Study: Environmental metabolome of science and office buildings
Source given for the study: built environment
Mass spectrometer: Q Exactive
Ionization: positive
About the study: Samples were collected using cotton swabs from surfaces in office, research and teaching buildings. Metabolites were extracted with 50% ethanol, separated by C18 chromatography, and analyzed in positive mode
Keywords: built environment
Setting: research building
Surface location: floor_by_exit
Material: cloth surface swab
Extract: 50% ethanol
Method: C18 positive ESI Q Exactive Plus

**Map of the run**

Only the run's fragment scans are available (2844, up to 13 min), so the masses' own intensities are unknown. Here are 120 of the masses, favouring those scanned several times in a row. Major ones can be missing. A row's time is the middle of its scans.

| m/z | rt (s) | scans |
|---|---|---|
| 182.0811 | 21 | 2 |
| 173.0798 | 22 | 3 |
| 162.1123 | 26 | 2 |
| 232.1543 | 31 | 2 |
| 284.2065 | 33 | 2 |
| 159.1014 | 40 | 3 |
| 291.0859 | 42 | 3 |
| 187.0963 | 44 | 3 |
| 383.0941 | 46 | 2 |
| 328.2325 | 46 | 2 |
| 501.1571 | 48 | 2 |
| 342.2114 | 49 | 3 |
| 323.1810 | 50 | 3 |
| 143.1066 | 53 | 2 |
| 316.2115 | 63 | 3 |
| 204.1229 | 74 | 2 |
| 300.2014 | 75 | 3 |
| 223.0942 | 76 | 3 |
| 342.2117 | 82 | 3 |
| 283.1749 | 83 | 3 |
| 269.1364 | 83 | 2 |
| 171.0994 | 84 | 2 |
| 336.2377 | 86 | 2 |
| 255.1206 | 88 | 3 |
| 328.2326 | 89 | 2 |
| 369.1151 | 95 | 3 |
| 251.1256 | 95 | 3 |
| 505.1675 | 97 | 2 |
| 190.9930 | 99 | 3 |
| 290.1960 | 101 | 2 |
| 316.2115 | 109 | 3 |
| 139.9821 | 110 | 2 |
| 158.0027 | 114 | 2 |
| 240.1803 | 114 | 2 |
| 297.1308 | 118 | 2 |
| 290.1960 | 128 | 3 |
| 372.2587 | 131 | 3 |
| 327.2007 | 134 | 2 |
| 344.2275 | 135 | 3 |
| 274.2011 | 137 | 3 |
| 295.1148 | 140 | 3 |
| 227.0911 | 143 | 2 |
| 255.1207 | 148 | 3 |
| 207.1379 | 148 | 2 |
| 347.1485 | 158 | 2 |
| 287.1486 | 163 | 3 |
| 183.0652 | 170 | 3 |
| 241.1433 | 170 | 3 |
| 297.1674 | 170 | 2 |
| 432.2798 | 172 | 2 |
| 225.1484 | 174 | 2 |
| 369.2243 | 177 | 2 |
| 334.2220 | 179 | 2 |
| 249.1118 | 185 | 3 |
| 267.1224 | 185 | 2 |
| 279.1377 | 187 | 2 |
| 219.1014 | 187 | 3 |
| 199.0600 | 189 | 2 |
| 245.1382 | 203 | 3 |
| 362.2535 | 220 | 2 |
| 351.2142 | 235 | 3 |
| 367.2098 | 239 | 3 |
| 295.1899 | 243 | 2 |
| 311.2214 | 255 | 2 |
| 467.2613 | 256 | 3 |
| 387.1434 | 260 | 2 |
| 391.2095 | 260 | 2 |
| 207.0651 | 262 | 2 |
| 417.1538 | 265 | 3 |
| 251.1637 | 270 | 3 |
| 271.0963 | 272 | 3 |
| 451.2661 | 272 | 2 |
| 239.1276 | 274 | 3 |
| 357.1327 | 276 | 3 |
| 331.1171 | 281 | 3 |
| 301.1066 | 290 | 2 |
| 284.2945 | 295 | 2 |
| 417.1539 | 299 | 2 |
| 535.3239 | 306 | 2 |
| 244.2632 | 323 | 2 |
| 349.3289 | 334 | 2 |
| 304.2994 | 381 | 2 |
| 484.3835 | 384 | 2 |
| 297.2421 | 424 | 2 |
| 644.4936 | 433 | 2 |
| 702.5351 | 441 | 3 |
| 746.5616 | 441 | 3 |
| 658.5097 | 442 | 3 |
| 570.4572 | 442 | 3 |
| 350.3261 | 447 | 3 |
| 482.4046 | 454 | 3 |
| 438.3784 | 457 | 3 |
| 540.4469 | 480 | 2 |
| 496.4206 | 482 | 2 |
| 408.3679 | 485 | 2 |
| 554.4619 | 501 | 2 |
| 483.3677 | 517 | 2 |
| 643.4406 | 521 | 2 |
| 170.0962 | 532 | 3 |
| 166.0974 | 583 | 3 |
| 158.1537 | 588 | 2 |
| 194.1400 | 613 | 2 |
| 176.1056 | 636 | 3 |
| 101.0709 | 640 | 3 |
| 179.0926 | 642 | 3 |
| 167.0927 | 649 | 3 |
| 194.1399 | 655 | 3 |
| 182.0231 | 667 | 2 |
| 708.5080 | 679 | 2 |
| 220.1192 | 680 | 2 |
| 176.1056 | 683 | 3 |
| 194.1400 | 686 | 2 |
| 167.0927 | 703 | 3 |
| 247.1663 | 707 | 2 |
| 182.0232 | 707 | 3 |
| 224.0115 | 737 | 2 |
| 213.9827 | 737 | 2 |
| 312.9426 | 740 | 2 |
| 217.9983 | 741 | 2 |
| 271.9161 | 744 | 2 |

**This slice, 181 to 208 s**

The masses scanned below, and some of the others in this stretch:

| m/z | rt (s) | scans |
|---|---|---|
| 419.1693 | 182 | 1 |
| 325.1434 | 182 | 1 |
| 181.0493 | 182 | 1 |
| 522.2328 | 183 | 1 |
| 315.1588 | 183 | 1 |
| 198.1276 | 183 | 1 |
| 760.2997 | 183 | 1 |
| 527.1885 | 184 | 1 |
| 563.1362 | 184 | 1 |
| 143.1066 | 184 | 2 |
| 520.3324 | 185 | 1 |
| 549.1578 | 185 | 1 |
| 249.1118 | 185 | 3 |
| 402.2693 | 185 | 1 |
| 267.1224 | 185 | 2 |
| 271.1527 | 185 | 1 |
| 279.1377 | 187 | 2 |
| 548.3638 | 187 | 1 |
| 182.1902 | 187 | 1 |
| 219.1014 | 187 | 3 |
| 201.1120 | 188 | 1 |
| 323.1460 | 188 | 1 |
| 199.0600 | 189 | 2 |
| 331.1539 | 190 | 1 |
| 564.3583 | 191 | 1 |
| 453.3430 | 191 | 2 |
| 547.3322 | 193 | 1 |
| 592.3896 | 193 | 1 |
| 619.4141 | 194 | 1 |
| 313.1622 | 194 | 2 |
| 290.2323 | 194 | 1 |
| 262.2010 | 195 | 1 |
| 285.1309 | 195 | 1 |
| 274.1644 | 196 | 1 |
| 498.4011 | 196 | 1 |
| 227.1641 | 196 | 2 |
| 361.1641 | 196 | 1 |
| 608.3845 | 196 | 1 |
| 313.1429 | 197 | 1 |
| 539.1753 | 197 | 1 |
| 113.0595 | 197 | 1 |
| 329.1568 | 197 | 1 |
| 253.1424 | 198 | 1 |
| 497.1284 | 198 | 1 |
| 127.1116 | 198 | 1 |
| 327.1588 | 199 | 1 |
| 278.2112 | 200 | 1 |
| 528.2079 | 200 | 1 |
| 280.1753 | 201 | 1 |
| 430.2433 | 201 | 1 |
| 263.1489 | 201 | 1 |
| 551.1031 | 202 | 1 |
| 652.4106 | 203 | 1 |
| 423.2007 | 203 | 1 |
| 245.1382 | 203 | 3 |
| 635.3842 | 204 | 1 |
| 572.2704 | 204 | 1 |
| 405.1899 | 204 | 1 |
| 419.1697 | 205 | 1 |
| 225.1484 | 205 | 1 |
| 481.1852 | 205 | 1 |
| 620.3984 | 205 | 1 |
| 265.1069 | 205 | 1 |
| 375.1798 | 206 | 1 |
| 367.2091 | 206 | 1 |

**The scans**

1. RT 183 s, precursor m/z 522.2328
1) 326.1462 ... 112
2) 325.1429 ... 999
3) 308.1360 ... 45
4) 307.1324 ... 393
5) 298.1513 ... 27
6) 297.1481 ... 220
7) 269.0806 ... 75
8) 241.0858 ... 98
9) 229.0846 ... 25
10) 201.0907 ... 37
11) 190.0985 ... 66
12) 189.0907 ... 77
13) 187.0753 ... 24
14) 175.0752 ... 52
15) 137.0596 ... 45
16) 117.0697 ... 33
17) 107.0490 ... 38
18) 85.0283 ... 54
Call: C26H36NO10+; most likely C26H32O10 as [M+NH4]+. No structure assigned.
Fragment ions:
  325.1429 C20H21O4+
  297.1481 C19H21O3+
  269.0806 C16H13O4+
  241.0858 C15H13O3+
  189.0907 C12H13O2+
  175.0752 C11H11O2+
  137.0596 C8H9O2+
  85.0283 C4H5O2+

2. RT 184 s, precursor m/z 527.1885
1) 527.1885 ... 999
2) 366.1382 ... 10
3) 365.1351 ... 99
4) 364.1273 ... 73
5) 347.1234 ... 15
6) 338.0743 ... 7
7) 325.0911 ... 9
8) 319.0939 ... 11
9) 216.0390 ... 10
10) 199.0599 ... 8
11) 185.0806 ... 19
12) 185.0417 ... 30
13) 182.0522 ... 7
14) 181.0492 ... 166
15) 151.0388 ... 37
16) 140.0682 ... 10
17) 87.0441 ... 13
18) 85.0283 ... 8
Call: Appears at about the same time as scan 1, and together they fit one molecule, C26H32O10, as [M+NH4]+ there and [M+Na]+ here. The ion is then C26H32NaO10+.
Fragment ions:
  527.1885 C26H32NaO10+ (precursor)
  365.1351 C20H22NaO5+
  364.1273 C20H21NaO5+•
  325.0911 C15H17O8+
  319.0939 C18H16NaO4+
  199.0599 C9H11O5+
  185.0806 C9H13O4+
  185.0417 C6H10NaO5+
  181.0492 C9H9O4+
  151.0388 C8H7O3+
  87.0441 C4H7O2+
  85.0283 C4H5O2+
Possible structures for C26H32O10 [M+Na]+ (probability):
  Myricatomentoside I, COc1c2ccc(c1OC1OC(CO)C(O)C(O)C1O)CCCCC(=O)CCc1ccc(O)c(c1)O2, p=20%
  Tripterycoside C, CC(C)c1cc2c(c(OC3OC(CO)C(O)C(O)C3O)c1O)C1(C)CCC3=C(COC3=O)C1CC2=O, p=5%
  none of these, p=75%

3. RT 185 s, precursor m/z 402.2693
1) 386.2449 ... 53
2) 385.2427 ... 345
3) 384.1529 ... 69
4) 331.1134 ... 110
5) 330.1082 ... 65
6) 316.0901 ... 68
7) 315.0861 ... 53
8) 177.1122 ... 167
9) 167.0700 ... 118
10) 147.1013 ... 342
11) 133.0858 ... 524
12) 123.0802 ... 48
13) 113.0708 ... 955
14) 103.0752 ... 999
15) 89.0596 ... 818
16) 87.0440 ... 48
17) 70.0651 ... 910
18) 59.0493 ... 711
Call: Composition C17H40NO9+; not identified further. Likely class: Organooxygen compounds.
Fragment ions:
  385.2427 C17H37O9+ (NH3 lost)
  177.1122 C8H17O4+
  167.0700 C9H11O3+
  147.1013 C7H15O3+
  133.0858 C6H13O3+
  123.0802 C8H11O+
  103.0752 C5H11O2+
  89.0596 C4H9O2+
  87.0440 C4H7O2+
  59.0493 C3H7O+

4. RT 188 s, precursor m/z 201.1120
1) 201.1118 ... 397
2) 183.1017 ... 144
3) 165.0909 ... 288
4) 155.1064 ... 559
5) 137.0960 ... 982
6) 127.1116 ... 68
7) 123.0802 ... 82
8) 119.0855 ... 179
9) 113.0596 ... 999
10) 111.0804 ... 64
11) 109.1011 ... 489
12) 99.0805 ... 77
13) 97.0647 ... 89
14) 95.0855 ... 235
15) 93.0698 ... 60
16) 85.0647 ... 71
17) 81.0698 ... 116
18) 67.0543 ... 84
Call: Composition C10H17O4+; not identified further. Possibly formed in the source.
Fragment ions:
  201.1118 C10H17O4+ (precursor)
  183.1017 C10H15O3+ (H2O lost)
  165.0909 C10H13O2+ (2 H2O lost)
  155.1064 C9H15O2+ (CH2O2 lost)
  137.0960 C9H13O+ (CH2O2 + H2O lost)
  127.1116 C8H15O+ (C2H2O3 lost)
  123.0802 C8H11O+ (C2H6O3 lost)
  119.0855 C9H11+
  113.0596 C6H9O2+ (C4H8O2 lost)
  111.0804 C7H11O+ (C3H6O3 lost)
  109.1011 C8H13+ (C2H4O4 lost)
  99.0805 C6H11O+
  97.0647 C6H9O+
  95.0855 C7H11+
  93.0698 C7H9+
  85.0647 C5H9O+
  81.0698 C6H9+
  67.0543 C5H7+

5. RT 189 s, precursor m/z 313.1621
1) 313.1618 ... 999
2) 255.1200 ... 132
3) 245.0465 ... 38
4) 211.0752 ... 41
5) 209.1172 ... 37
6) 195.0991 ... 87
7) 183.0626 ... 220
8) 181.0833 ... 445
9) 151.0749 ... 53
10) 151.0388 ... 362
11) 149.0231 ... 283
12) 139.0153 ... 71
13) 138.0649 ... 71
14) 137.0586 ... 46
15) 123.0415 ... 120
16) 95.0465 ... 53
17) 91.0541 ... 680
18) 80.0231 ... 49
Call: Ion formula probably C14H26NaO6+. Another ion of the same compound would help confirm this.
Fragment ions:
  313.1618 C14H26NaO6+ (precursor)
  255.1200 C11H20NaO5+ (C3H6O lost)
  209.1172 C12H17O3+
  195.0991 C9H16NaO3+
  183.0626 C7H12NaO4+
  181.0833 C8H14NaO3+
  151.0749 C9H11O2+
  151.0388 C8H7O3+
  137.0586 C8H9O2+
  123.0415 C5H8NaO2+
  95.0465 C4H8NaO+
  91.0541 C7H7+

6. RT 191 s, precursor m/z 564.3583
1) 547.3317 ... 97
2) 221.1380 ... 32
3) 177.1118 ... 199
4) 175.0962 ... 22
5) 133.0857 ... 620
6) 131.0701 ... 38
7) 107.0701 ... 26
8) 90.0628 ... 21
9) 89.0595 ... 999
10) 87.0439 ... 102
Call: Neutral formula C24H50O13 ([M+NH4]+); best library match dodecaethylene glycol, SMILES OCCOCCOCCOCCOCCOCCOCCOCCOCCOCCOCCOCCO. A positional isomer or stereoisomer could give the same spectrum. Class: Organic oxygen compounds / Organooxygen compounds.
Fragment ions:
  547.3317 C24H51O13+ (NH3 lost)
  221.1380 C10H21O5+ (*CCOCCOCCOCCOCCO)
  177.1118 C8H17O4+ (*CCOCCOCCOCCO)
  175.0962 C8H15O4+
  133.0857 C6H13O3+ (*CCOCCOCCO)
  131.0701 C6H11O3+
  89.0595 C4H9O2+ (*CCOCCO)
  87.0439 C4H7O2+

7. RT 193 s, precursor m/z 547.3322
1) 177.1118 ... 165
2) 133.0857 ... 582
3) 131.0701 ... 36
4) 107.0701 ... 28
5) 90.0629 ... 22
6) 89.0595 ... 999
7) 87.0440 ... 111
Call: Appears at about the same time as scan 6, and together they fit one molecule, C24H50O13, as [M+NH4]+ there and [M+H]+ here. So this ion is probably C24H51O13+.
Fragment ions:
  177.1118 C8H17O4+
  133.0857 C6H13O3+
  89.0595 C4H9O2+
  87.0440 C4H7O2+

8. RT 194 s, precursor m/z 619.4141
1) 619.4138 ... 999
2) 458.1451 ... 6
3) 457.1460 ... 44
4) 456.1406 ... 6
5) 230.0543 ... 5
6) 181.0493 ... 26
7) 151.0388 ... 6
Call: Composition C30H56N6NaO6+; not identified further. Another ion of the same compound would help confirm this.

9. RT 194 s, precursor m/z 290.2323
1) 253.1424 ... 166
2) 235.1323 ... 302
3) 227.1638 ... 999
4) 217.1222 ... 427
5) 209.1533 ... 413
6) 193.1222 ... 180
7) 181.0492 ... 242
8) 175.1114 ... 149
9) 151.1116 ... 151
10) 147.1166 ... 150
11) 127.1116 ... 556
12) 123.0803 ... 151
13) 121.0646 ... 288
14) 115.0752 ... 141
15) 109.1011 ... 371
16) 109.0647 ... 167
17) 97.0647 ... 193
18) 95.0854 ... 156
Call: C15H32NO4+; most likely C15H28O4 as [M+NH4]+. No structure assigned.
Fragment ions:
  227.1638 C13H23O3+
  209.1533 C13H21O2+
  151.1116 C10H15O+
  147.1166 C11H15+
  127.1116 C8H15O+
  123.0803 C8H11O+
  121.0646 C8H9O+
  115.0752 C6H11O2+
  109.1011 C8H13+
  109.0647 C7H9O+
  97.0647 C6H9O+
  95.0854 C7H11+

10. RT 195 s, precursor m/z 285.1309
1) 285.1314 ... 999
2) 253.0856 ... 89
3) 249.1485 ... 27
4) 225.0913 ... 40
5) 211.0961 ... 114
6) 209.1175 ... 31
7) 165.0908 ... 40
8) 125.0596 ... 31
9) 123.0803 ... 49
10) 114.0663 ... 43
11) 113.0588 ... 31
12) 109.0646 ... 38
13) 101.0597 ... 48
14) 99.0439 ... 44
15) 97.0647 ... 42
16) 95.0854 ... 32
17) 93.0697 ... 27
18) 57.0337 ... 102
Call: Tentatively the lipid MG 9:1;O2 (C12H22O6, [M+Na]+). Another ion of the same compound would help confirm this.
Fragment ions:
  285.1314 C12H22NaO6+ (precursor)
  211.0961 C11H15O4+
  209.1175 C12H17O3+
  165.0908 C10H13O2+
  125.0596 C7H9O2+
  123.0803 C8H11O+
  113.0588 C6H9O2+
  109.0646 C7H9O+
  101.0597 C5H9O2+
  99.0439 C5H7O2+
  97.0647 C6H9O+
  95.0854 C7H11+
  93.0697 C7H9+
  57.0337 C3H5O+

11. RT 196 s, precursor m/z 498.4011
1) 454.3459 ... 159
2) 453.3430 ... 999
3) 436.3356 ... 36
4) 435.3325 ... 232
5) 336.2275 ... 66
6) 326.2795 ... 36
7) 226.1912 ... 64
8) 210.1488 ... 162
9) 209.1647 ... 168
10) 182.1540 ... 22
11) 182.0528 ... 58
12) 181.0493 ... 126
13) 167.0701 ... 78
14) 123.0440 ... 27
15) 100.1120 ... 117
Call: Ion formula probably C25H56NO8+. The call may need more than this one scan.
Fragment ions:
  453.3430 C23H49O8+ (C2H7N lost)
  435.3325 C23H47O7+
  210.1488 C12H20NO2+
  167.0701 C9H11O3+
Possible structures for C25H52O8 [M+NH4]+ (probability):
  CCCCCCCCCCCOCCOCCOCCOCCOCCOCCOCCO, p=35%
  none of these, p=65%

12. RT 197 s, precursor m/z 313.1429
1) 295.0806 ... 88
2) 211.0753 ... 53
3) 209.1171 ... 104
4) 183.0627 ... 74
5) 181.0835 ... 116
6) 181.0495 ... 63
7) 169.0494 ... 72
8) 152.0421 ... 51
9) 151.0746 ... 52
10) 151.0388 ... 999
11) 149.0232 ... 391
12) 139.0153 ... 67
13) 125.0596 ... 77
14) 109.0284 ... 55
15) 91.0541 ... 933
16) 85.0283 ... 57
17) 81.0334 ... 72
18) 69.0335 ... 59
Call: [M+H]+ of C19H20O4; a weak lead is Benzyl butyl phthalate, CCCCOC(=O)c1ccccc1C(=O)OCc1ccccc1 or something close to it. Likely class: Benzene and substituted derivatives.
Fragment ions:
  211.0753 C14H11O2+
  209.1171 C12H17O3+
  181.0495 C9H9O4+
  169.0494 C8H9O4+
  151.0746 C9H11O2+
  151.0388 C8H7O3+
  149.0232 C8H5O3+
  125.0596 C7H9O2+
  109.0284 C6H5O2+
  91.0541 C7H7+
  85.0283 C4H5O2+
  81.0334 C5H5O+
  69.0335 C4H5O+

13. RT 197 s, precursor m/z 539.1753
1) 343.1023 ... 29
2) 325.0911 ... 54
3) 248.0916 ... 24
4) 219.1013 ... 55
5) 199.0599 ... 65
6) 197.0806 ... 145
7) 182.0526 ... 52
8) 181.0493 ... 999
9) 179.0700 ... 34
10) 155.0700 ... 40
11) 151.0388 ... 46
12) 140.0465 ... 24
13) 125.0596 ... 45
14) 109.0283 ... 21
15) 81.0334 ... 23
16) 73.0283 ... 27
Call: C25H31O13+; most likely C25H30O13 as [M+H]+. No structure assigned. Likely class: Tannins.
Fragment ions:
  325.0911 C15H17O8+
  219.1013 C13H15O3+
  199.0599 C9H11O5+
  197.0806 C10H13O4+
  181.0493 C9H9O4+
  151.0388 C8H7O3+
  125.0596 C7H9O2+
Possible structures for C25H30O13 [M+H]+ (probability):
  COc1cc(C(=O)CCO)ccc1OC1OC(COC(=O)c2cc(OC)c(O)c(OC)c2)C(O)C(O)C1O (in silico), p=9%
  COc1cc(C(=O)CCOC2OC(COC(=O)c3cc(OC)c(O)c(OC)c3)C(O)C(O)C2O)ccc1O (in silico), p=3%
  none of these, p=88%

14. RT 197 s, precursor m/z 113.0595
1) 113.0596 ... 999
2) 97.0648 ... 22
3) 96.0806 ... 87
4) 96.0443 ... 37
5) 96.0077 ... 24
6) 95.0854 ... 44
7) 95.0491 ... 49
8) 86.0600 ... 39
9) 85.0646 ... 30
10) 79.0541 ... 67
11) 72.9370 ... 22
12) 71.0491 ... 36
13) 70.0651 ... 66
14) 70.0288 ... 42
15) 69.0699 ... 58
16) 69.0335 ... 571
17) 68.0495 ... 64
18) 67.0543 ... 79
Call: Mass differences fit CO2 to 69.0699, CH2O2 to 67.0543. By mass alone: 95.0491 C6H7O+, 85.0646 C5H9O+, 79.0541 C6H7+, 71.0491 C4H7O+, 70.0288 C3H4NO+, 69.0699 C5H9+, 69.0335 C4H5O+, 68.0495 C4H6N+, 67.0543 C5H7+. No formula scored well. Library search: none.

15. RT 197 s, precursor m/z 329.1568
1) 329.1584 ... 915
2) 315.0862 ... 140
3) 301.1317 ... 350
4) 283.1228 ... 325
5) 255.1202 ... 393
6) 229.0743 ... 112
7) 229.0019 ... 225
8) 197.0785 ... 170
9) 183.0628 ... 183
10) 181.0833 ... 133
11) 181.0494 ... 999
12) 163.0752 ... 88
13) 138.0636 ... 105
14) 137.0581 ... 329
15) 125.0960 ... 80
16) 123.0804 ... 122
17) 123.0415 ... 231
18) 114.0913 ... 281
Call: By mass alone: 125.0960 C8H13O+, 123.0804 C8H11O+, 114.0913 C6H12NO+. No formula scored well. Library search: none.

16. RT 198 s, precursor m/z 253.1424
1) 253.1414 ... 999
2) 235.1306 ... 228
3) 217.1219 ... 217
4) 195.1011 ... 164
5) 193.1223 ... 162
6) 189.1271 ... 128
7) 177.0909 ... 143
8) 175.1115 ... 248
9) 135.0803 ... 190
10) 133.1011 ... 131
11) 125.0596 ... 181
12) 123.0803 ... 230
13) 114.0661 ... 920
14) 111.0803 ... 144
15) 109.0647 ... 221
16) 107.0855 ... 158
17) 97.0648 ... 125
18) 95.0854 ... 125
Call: Mass differences fit 2 H2O to 217.1219, C2H4O2 to 193.1223, CH2O2 + H2O to 189.1271, C6H10O4 to 107.0855. By mass alone: 135.0803 C9H11O+, 133.1011 C10H13+, 125.0596 C7H9O2+, 123.0803 C8H11O+, 114.0661 C4H8N3O+, 111.0803 C7H11O+, 109.0647 C7H9O+, 107.0855 C8H11+, 97.0648 C6H9O+, 95.0854 C7H11+. No formula scored well. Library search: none.

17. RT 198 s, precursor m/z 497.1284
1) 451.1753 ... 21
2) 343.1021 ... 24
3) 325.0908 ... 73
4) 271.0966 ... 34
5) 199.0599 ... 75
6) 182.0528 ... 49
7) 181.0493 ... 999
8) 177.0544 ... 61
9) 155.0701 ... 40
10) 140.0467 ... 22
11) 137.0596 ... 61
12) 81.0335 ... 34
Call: C22H25O13+; most likely C22H24O13 as [M+H]+. No structure assigned. Likely class: Tannins.
Fragment ions:
  325.0908 C15H17O8+
  199.0599 C9H11O5+
  181.0493 C9H9O4+
  177.0544 C10H9O3+
  155.0701 C8H11O3+
  137.0596 C8H9O2+
Possible structures for C22H24O13 [M+H]+ (probability):
  COc1cc(C(=O)OCC2OC(Oc3ccc(O)c(C(=O)O)c3)C(O)C(O)C2O)cc(OC)c1O, p=26%
  none of these, p=74%

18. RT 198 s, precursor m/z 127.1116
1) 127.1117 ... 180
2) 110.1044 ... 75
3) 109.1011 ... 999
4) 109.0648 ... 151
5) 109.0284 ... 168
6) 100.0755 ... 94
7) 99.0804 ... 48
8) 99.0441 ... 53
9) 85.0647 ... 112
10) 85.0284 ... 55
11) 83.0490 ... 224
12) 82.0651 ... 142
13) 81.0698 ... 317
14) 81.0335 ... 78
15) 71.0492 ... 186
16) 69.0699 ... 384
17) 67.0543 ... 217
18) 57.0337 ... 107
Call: C8H15O+; most likely C8H14O as [M+H]+. No structure assigned.
Fragment ions:
  127.1117 C8H15O+ (precursor)
  109.1011 C8H13+ (H2O lost)
  99.0804 C6H11O+ (C2H4 lost)
  85.0647 C5H9O+ (C3H6 lost)
  83.0490 C5H7O+ (C3H8 lost)
  81.0698 C6H9+ (C2H6O lost)
  71.0492 C4H7O+ (C4H8 lost)
  69.0699 C5H9+ (C3H6O lost)
  67.0543 C5H7+ (C3H8O lost)
  57.0337 C3H5O+ (C5H10 lost)

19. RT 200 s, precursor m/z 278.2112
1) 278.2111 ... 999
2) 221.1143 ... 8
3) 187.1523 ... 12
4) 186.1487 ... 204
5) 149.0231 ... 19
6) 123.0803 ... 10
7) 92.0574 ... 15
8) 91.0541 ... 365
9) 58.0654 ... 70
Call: C17H28NO2+; most likely C17H28NO2 as [M]+. No structure assigned. Likely class: Benzene and substituted derivatives.
Fragment ions:
  278.2111 C17H28NO2+ (precursor)
  186.1487 C10H20NO2+ (C7H8 lost)
  91.0541 C7H7+
  58.0654 C3H8N+
Possible structures for C17H28NO2 [M]+ (probability):
  C[N+](C)(CCCCCCCC(=O)O)Cc1ccccc1 (in silico), p=24%
  none of these, p=76%

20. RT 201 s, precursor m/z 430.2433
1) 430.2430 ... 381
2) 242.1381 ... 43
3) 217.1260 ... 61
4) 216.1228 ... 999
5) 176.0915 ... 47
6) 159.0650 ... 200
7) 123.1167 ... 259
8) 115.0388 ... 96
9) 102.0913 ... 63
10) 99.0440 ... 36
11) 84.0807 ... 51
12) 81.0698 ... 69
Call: Composition C21H36NO8+; not identified further. Likely class: Carboxylic acids and derivatives.
Fragment ions:
  430.2430 C21H36NO8+ (precursor)
  242.1381 C12H20NO4+
  216.1228 C10H18NO4+
  176.0915 C7H14NO4+
  159.0650 C7H11O4+
  123.1167 C9H15+
  115.0388 C5H7O3+
  102.0913 C5H12NO+
  84.0807 C5H10N+
  81.0698 C6H9+

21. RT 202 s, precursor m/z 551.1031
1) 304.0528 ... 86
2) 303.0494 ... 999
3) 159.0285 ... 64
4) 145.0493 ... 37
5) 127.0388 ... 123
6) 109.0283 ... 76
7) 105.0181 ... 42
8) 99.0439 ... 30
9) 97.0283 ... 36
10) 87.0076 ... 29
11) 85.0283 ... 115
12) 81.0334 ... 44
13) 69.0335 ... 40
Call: [M+H]+ of Quercetin 3-O-malonylglucoside (C24H22O15); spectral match. c1(-c2ccc(O)c(O)c2)oc2cc(O)cc(O)c2c(=O)c1OC1OC(COC(=O)CC(=O)O)C(O)C(O)C1O A positional isomer or stereoisomer could give the same spectrum. Belongs to Flavonoids.
Fragment ions:
  303.0494 C15H11O7+
  159.0285 C6H7O5+
  145.0493 C6H9O4+
  127.0388 C6H7O3+
  109.0283 C6H5O2+
  105.0181 C3H5O4+
  99.0439 C5H7O2+
  97.0283 C5H5O2+
  87.0076 C3H3O3+
  85.0283 C4H5O2+
  81.0334 C5H5O+
  69.0335 C4H5O+

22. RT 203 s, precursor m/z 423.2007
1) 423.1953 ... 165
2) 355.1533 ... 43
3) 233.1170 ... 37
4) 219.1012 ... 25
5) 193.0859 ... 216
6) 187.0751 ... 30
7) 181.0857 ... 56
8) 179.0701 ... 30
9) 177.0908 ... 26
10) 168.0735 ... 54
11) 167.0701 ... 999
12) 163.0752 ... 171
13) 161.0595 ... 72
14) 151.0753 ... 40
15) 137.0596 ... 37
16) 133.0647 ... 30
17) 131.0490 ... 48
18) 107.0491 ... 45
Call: [M+H]+ of C22H30O8; best candidate, uncertain: 5,5'-Dimethoxysecoisolariciresinol, COc1cc(CC(CO)C(CO)Cc2cc(OC)c(O)c(OC)c2)cc(OC)c1O. Likely class: Dibenzylbutane lignans.
Fragment ions:
  355.1533 C21H23O5+
  193.0859 C11H13O3+
  181.0857 C10H13O3+
  167.0701 C9H11O3+
  163.0752 C10H11O2+
  161.0595 C10H9O2+
  151.0753 C9H11O2+
  131.0490 C9H7O+
  107.0491 C7H7O+
Possible structures for C22H30O8 [M+H]+ (probability):
  5,5'-Dimethoxysecoisolariciresinol, COc1cc(CC(CO)C(CO)Cc2cc(OC)c(O)c(OC)c2)cc(OC)c1O, p=56%
  COc1cc(CC(O)C(O)CC(O)CCc2cc(OC)c(O)c(OC)c2)ccc1O, p=4%
  none of these, p=40%

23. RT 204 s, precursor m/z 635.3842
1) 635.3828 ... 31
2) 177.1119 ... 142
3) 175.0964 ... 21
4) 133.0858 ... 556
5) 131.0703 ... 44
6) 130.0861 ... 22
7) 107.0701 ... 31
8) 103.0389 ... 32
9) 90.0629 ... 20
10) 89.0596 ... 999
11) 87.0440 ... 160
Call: Likely HO-PEG14-OH, OCCOCCOCCOCCOCCOCCOCCOCCOCCOCCOCCOCCOCCOCCO (C28H58O15, [M+H]+). Likely class: Organooxygen compounds.
Fragment ions:
  635.3828 C28H59O15+ (precursor)
  177.1119 C8H17O4+ (*CCOCCOCCOCCO)
  133.0858 C6H13O3+ (*CCOCCOCCO)
  131.0703 C6H11O3+
  89.0596 C4H9O2+ (*CCOCCO)
  87.0440 C4H7O2+
Possible structures for C28H58O15 [M+H]+ (probability):
  HO-PEG14-OH, OCCOCCOCCOCCOCCOCCOCCOCCOCCOCCOCCOCCOCCOCCO, p=83%
  none of these, p=17%

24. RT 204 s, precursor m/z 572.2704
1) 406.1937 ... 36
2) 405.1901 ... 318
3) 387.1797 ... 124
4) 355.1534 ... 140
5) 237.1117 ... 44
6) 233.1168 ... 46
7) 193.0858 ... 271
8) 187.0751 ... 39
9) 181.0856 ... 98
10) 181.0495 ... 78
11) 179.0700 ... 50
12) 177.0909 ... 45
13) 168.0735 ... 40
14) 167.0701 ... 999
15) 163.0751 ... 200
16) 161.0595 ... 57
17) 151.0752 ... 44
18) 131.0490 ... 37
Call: [M+NH4]+ of C27H38O12; a weak lead is Ssioriside, COc1cc(CC(CO)C(COC2OCC(O)C(O)C2O)Cc2cc(OC)c(O)c(OC)c2)cc(OC)c1O or something close to it. Likely class: Lignan glycosides.
Fragment ions:
  405.1901 C22H29O7+
  237.1117 C13H17O4+
  233.1168 C14H17O3+
  193.0858 C11H13O3+
  181.0856 C10H13O3+
  181.0495 C9H9O4+
  179.0700 C10H11O3+
  177.0909 C11H13O2+
  167.0701 C9H11O3+
  163.0751 C10H11O2+
  161.0595 C10H9O2+
  151.0752 C9H11O2+

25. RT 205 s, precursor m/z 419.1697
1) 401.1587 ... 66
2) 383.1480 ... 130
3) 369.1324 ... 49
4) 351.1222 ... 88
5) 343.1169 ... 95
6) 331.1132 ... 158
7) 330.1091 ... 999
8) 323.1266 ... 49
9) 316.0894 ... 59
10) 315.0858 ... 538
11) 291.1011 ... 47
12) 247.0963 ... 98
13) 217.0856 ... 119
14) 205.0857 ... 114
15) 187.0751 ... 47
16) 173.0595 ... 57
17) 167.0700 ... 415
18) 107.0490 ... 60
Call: [M+H]+ of C22H26O8; probably syringaresinol, COc1cc(C2OCC3C(c4cc(OC)c(O)c(OC)c4)OCC23)cc(OC)c1O or a near isomer.
Fragment ions:
  401.1587 C22H25O7+ (H2O lost)
  383.1480 C22H23O6+ (2 H2O lost)
  369.1324 C21H21O6+
  351.1222 C21H19O5+
  343.1169 C19H19O6+ (C3H8O2 lost)
  330.1091 C18H18O6+•
  323.1266 C20H19O4+
  315.0858 C17H15O6+
  291.1011 C19H15O3+
  247.0963 C14H15O4+
  217.0856 C13H13O3+
  205.0857 C12H13O3+
  187.0751 C12H11O2+
  173.0595 C11H9O2+
  167.0700 C9H11O3+
  107.0490 C7H7O+
Possible structures for C22H26O8 [M+H]+ (probability):
  syringaresinol, COc1cc(C2OCC3C(c4cc(OC)c(O)c(OC)c4)OCC23)cc(OC)c1O, p=43%
  none of these, p=57%

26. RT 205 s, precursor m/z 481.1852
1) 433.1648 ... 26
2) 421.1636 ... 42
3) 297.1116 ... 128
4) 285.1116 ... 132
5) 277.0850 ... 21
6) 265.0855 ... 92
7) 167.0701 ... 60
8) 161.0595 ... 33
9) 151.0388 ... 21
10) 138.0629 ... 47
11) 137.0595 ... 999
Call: Composition C27H29O8+; not identified further.
Fragment ions:
  421.1636 C25H25O6+ (C2H4O2 lost)
  297.1116 C18H17O4+
  285.1116 C17H17O4+
  265.0855 C17H13O3+
  167.0701 C9H11O3+
  137.0595 C8H9O2+

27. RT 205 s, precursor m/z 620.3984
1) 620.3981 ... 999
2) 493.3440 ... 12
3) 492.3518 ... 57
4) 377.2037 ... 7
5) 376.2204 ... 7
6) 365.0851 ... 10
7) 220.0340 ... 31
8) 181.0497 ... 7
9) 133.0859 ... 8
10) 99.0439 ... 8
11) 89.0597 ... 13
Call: C30H55N5NaO7+; most likely C30H55N5O7 as [M+Na]+. No structure assigned. Another ion of the same compound would help confirm this.
Fragment ions:
  620.3981 C30H55N5NaO7+ (precursor)
  492.3518 C24H47N5NaO4+
  376.2204 C18H31N3NaO4+
  220.0340 C9H9NaO5+•
  181.0497 C9H9O4+
  99.0439 C5H7O2+

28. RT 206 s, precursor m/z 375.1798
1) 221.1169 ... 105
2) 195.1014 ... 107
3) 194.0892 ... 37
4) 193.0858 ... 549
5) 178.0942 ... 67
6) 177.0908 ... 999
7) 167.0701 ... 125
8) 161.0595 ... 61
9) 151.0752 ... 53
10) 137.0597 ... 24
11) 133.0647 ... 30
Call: Composition C21H27O6+; not identified further.
Fragment ions:
  221.1169 C13H17O3+
  195.1014 C11H15O3+
  193.0858 C11H13O3+
  177.0908 C11H13O2+
  167.0701 C9H11O3+
  161.0595 C10H9O2+
  151.0752 C9H11O2+

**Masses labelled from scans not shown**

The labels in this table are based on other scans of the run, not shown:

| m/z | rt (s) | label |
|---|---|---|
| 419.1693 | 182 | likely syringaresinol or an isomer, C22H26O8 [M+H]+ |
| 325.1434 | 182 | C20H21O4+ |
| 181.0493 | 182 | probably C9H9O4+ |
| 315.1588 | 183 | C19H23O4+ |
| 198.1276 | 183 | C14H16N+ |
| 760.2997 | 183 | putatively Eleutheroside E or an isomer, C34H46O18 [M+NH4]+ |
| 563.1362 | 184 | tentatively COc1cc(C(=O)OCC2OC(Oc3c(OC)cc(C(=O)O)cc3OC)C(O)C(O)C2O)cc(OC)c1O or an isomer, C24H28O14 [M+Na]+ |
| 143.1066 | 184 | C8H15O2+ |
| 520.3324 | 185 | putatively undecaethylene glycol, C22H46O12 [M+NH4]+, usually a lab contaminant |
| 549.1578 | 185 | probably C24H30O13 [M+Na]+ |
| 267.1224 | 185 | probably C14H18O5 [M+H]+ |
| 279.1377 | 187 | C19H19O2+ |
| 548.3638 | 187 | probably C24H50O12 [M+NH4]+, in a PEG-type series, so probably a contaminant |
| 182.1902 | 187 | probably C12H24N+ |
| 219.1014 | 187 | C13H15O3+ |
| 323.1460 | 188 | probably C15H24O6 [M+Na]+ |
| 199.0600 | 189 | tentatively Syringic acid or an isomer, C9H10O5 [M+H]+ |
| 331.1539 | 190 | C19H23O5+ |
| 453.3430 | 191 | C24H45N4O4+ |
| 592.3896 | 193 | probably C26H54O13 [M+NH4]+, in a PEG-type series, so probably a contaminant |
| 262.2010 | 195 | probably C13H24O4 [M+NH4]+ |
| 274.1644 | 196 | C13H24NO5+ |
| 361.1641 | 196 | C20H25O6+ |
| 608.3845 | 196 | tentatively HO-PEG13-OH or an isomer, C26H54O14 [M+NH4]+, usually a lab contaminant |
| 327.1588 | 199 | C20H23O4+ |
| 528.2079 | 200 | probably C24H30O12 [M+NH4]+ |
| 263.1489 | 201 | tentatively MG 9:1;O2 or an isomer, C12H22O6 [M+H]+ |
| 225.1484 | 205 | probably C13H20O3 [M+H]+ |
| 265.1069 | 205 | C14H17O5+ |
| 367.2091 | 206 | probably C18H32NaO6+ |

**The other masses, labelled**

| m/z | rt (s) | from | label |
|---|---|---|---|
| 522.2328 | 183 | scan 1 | probably C26H32O10 [M+NH4]+ |
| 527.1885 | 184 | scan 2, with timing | probably [M+Na]+ of the molecule that gives 522.2328 (C26H32O10) |
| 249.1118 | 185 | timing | probably [M+H-H2O]+ of the molecule that gives 267.1224 (C14H18O5) |
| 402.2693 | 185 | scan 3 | C17H40NO9+ |
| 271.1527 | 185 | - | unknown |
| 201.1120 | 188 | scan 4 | C10H17O4+ |
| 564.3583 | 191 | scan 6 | putatively dodecaethylene glycol, C24H50O13 [M+NH4]+, usually a lab contaminant |
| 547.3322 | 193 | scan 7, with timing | probably [M+H]+ of the molecule that gives 564.3583 (putatively dodecaethylene glycol), usually a lab contaminant |
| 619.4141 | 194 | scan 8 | probably C30H56N6NaO6+ |
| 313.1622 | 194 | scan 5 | tentatively C14H26NaO6+ |
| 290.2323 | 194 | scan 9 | probably C15H28O4 [M+NH4]+ |
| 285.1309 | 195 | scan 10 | tentatively MG 9:1;O2, C12H22O6 [M+Na]+ |
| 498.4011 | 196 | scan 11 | tentatively C25H56NO8+ |
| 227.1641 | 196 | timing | probably [M+H-H2O]+ of the molecule that gives 262.2010 (C13H24O4) |
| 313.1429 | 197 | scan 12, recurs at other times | tentatively Benzyl butyl phthalate or an isomer, C19H20O4 [M+H]+, usually a lab contaminant (perhaps background, or a peak's tail) |
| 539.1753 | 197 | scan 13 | probably C25H30O13 [M+H]+ |
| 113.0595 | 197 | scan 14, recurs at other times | unknown (perhaps background, or a peak's tail) |
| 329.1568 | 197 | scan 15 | unknown |
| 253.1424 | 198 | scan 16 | unknown |
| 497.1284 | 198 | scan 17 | probably C22H24O13 [M+H]+ |
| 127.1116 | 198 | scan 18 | probably C8H14O [M+H]+ |
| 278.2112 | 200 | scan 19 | probably C17H28NO2 [M]+ |
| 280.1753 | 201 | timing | probably [M+NH4]+ of the molecule that gives 263.1489 (tentatively MG 9:1;O2 or an isomer) |
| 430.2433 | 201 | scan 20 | C21H36NO8+ |
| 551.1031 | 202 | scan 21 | putatively Quercetin 3-O-malonylglucoside or an isomer, C24H22O15 [M+H]+ |
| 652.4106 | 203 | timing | probably [M+NH4]+ of the molecule that gives 635.3842 (likely HO-PEG14-OH), usually a lab contaminant |
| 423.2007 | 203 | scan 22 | tentatively 5,5'-Dimethoxysecoisolariciresinol, C22H30O8 [M+H]+ |
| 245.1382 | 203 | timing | probably [M+H-H2O]+ of the molecule that gives 263.1489 (tentatively MG 9:1;O2 or an isomer) |
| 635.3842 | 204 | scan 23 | likely HO-PEG14-OH, C28H58O15 [M+H]+, usually a lab contaminant |
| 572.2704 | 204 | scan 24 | tentatively Ssioriside or an isomer, C27H38O12 [M+NH4]+ |
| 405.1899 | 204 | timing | probably [M+H-H2O]+ of the molecule that gives 423.2007 (tentatively 5,5'-Dimethoxysecoisolariciresinol) |
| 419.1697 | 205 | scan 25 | likely syringaresinol or an isomer, C22H26O8 [M+H]+ |
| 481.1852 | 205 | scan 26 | C27H29O8+ |
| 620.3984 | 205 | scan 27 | probably C30H55N5O7 [M+Na]+ |
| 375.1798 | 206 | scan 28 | C21H27O6+ |

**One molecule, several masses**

- At 183 s, 2 masses probably come from one molecule, C26H32O10: 522.2328 [M+NH4]+ and 527.1885 [M+Na]+.
- At 185 s, 2 masses probably come from one molecule, C14H18O5: 267.1224 [M+H]+ and 249.1118 [M+H-H2O]+.
- At 191 s, 2 masses probably come from one molecule, putatively dodecaethylene glycol (C24H50O13), usually a lab contaminant: 564.3583 [M+NH4]+ and 547.3322 [M+H]+.
- At 195 s, 2 masses probably come from one molecule, C13H24O4: 262.2010 [M+NH4]+ and 227.1641 [M+H-H2O]+.
- At 201 s, 3 masses probably come from one molecule, tentatively MG 9:1;O2 or an isomer (C12H22O6): 263.1489 [M+H]+, 280.1753 [M+NH4]+ and 245.1382 [M+H-H2O]+.
- At 203 s, 2 masses probably come from one molecule, tentatively 5,5'-Dimethoxysecoisolariciresinol (C22H30O8): 423.2007 [M+H]+ and 405.1899 [M+H-H2O]+.
- At 204 s, 2 masses probably come from one molecule, likely HO-PEG14-OH (C28H58O15), usually a lab contaminant: 635.3842 [M+H]+ and 652.4106 [M+NH4]+.